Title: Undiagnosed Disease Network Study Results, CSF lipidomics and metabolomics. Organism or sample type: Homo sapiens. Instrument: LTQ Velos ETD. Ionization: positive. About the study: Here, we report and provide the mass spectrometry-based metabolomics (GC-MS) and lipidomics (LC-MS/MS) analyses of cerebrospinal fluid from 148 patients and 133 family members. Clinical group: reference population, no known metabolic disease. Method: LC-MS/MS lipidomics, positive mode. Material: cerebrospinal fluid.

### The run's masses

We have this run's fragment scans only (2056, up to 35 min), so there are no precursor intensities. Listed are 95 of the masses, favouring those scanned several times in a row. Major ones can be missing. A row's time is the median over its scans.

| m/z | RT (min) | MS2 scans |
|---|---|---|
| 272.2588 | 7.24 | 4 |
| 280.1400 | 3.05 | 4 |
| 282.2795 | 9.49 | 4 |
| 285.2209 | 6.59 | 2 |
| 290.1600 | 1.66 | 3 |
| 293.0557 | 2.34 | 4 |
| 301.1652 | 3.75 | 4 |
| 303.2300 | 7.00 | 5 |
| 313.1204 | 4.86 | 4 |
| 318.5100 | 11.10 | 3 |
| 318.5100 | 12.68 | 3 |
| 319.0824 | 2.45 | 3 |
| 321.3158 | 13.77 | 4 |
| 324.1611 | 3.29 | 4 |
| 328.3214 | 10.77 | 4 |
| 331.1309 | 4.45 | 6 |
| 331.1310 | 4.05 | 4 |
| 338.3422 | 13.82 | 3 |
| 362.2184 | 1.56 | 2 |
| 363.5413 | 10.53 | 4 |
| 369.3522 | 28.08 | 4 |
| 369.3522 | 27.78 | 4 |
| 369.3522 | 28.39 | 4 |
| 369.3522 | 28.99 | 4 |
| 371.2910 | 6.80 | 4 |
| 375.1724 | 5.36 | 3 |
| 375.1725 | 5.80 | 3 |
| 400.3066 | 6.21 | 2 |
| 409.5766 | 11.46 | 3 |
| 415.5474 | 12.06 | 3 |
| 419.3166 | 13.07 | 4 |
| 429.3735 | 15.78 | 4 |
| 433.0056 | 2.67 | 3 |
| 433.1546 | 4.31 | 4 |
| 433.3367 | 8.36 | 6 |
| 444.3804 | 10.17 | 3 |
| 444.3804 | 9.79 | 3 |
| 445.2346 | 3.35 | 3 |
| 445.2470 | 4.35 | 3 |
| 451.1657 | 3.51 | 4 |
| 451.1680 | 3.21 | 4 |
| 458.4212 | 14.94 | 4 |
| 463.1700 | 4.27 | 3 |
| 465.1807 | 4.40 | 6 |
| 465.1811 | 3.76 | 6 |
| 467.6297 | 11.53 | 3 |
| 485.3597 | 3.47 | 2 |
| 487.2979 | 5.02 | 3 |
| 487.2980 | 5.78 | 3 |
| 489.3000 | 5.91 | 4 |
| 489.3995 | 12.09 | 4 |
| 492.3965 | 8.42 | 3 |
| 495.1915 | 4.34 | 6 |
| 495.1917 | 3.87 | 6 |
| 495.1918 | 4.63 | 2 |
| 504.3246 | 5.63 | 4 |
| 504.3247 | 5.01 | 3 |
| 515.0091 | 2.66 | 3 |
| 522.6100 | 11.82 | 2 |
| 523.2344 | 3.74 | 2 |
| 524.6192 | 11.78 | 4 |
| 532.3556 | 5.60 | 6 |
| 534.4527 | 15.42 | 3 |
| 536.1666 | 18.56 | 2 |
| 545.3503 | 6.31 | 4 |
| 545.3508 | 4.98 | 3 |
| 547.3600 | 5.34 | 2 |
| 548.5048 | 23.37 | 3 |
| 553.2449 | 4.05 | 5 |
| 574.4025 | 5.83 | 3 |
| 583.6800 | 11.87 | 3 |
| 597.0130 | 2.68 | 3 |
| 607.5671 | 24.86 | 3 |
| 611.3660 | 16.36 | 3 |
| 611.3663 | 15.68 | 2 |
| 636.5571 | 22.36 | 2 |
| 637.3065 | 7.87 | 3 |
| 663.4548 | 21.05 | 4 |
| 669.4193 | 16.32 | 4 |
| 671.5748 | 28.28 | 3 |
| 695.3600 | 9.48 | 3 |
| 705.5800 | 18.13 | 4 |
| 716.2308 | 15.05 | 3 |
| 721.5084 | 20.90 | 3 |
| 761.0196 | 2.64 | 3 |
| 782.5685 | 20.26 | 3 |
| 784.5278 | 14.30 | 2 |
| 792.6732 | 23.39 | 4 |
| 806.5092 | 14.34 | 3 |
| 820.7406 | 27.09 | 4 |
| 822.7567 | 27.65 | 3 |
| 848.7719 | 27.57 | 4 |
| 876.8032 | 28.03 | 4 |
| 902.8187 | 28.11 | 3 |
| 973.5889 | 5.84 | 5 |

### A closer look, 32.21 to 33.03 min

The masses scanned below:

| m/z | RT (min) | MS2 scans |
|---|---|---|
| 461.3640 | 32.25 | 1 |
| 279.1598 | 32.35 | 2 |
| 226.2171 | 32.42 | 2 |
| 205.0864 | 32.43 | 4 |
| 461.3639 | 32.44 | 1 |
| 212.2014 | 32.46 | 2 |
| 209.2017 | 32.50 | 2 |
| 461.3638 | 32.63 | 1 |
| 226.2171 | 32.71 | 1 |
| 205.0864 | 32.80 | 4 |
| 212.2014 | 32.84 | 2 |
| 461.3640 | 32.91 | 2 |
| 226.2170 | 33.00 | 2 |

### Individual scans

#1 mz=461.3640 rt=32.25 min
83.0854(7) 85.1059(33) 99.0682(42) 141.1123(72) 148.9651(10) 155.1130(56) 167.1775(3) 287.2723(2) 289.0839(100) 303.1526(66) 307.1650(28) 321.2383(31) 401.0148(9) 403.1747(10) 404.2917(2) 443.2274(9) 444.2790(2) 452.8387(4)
Tentative composition C29H49O4+. Another ion of the same compound would help confirm this. Much of the strong signal is not assigned to this ion.

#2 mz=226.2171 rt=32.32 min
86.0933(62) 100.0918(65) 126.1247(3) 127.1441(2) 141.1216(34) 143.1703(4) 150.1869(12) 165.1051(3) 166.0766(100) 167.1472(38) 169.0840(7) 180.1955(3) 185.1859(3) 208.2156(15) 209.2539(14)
Tentative composition C14H28NO+. This scan alone may not settle the call. Much of the strong signal is not assigned to this ion.

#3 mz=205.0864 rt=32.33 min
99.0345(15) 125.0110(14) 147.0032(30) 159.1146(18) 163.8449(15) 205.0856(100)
Tentative composition C12H13O3+. This scan alone may not settle the call.

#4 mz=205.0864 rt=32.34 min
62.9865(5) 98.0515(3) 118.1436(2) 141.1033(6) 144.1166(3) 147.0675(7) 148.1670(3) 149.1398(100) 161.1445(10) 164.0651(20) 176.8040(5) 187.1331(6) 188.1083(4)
Ion formula C12H13O3+; adduct and structure open. This scan alone may not settle the call. Much of the strong signal is not assigned to this ion.

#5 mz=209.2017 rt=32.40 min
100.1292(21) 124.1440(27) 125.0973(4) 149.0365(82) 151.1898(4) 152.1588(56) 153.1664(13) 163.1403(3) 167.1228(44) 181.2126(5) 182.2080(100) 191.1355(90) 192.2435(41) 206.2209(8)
Tentative composition C13H25N2+. This scan alone may not settle the call.

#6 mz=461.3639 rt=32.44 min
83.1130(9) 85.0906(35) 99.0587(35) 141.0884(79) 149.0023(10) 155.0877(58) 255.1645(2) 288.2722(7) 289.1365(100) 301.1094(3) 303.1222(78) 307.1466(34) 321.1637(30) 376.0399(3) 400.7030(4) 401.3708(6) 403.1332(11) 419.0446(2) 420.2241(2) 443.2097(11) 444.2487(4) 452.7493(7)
Tentative composition C29H49O4+. This scan alone may not settle the call. Much of the strong signal is not assigned to this ion.

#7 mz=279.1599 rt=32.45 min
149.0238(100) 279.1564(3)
Ion C16H23O4+, likely [M+H]+ of C16H22O4; structure open. (p = 0.77). Class: Benzene and substituted derivatives.
Peaks: 149.0238 C8H5O3+ (loss of C8H18O)
Candidates for C16H22O4 [M+H]+, with the chance of each: 27% Dibutyl phthalate, CCCCOC(=O)c1ccccc1C(=O)OCCCC; 5% Diisobutyl phthalate, CC(C)COC(=O)c1ccccc1C(=O)OCC(C)C; 5% Octyl hydrogen phthalate, CCCCCCCCOC(=O)c1ccccc1C(=O)O; 63% none of these

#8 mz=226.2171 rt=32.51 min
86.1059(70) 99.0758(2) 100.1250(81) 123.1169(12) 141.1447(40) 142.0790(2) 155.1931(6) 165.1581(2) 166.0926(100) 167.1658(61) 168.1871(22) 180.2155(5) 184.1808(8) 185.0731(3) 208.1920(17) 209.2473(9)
Tentative composition C14H28NO+.

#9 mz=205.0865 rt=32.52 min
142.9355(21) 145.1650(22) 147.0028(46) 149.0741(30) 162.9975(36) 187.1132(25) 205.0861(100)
Ion formula C12H13O3+; adduct and structure open. This scan alone may not settle the call.

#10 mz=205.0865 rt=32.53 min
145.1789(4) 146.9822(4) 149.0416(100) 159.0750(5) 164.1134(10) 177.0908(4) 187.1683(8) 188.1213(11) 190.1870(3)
Tentative composition C12H13O3+. This scan alone may not settle the call. Much of the strong signal is not assigned to this ion.

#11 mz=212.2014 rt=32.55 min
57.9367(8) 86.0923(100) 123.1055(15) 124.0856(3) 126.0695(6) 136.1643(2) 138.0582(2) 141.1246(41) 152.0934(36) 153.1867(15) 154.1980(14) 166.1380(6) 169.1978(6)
Tentative composition C13H26NO+. This scan alone may not settle the call. Much of the strong signal is not assigned to this ion.

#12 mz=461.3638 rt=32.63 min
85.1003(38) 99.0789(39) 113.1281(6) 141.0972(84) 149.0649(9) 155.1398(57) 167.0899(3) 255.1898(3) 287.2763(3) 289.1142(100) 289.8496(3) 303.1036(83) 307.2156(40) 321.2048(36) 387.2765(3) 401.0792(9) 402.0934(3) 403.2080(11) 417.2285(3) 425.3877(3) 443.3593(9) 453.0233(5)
Tentative composition C29H49O4+. This scan alone may not settle the call. Much of the strong signal is not assigned to this ion.

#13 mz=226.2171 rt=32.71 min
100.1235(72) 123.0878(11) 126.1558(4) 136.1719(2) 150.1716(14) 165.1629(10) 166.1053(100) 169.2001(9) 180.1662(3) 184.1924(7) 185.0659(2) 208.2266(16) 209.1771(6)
Tentative composition C14H28NO+. This scan alone may not settle the call.

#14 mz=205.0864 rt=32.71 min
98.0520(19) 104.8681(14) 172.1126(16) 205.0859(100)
Tentative composition C12H13O3+.

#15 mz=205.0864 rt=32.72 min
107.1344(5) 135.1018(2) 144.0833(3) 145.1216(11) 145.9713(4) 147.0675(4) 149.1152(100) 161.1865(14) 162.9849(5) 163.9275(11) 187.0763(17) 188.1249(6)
Tentative composition C12H13O3+. This scan alone may not settle the call. Much of the strong signal is not assigned to this ion.

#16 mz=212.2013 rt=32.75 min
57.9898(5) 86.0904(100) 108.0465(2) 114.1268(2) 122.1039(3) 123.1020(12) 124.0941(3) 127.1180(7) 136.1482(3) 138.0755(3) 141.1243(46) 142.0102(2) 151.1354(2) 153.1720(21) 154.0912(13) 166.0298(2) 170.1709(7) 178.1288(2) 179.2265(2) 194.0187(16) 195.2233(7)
Tentative composition C13H26NO+. This scan alone may not settle the call. Much of the strong signal is not assigned to this ion.

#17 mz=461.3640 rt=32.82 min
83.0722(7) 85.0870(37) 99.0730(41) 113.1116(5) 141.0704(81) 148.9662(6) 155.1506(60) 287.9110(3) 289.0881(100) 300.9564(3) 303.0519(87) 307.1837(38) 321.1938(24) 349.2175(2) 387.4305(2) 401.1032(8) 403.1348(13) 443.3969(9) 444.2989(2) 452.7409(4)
Tentative composition C29H49O4+. This scan alone may not settle the call. Much of the strong signal is not assigned to this ion.

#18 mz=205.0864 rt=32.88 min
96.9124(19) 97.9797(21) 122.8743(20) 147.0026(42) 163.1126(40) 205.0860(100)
Tentative composition C12H13O3+. This scan alone may not settle the call.

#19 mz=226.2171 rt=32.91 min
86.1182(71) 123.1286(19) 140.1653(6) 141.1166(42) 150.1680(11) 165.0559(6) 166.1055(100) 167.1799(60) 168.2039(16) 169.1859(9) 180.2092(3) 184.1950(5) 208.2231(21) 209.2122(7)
Tentative composition C14H28NO+. This scan alone may not settle the call.

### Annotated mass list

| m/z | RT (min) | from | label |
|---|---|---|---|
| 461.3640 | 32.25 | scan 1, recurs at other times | tentatively C29H49O4+ (the spectrum may be mixed) (perhaps background, or a peak's tail) |
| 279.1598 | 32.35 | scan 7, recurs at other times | probably C16H22O4 [M+H]+ (perhaps background, or a peak's tail) |
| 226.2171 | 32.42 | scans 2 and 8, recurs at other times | tentatively C14H28NO+ (the spectrum may be mixed) (perhaps background, or a peak's tail) |
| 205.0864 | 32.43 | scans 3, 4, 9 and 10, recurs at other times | tentatively C12H13O3+ (perhaps background, or a peak's tail) |
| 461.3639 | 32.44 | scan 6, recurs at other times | tentatively C29H49O4+ (the spectrum may be mixed) (perhaps background, or a peak's tail) |
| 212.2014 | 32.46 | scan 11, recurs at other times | tentatively C13H26NO+ (the spectrum may be mixed) (perhaps background, or a peak's tail) |
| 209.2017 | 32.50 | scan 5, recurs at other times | tentatively C13H25N2+ (perhaps background, or a peak's tail) |
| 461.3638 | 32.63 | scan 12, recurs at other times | tentatively C29H49O4+ (the spectrum may be mixed) (perhaps background, or a peak's tail) |
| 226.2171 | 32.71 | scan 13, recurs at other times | tentatively C14H28NO+ (perhaps background, or a peak's tail) |
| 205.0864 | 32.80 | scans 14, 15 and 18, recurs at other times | tentatively C12H13O3+ (perhaps background, or a peak's tail) |
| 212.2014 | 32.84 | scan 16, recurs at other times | tentatively C13H26NO+ (the spectrum may be mixed) (perhaps background, or a peak's tail) |
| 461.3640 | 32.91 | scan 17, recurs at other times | tentatively C29H49O4+ (the spectrum may be mixed) (perhaps background, or a peak's tail) |
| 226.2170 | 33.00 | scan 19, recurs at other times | tentatively C14H28NO+ (perhaps background, or a peak's tail) |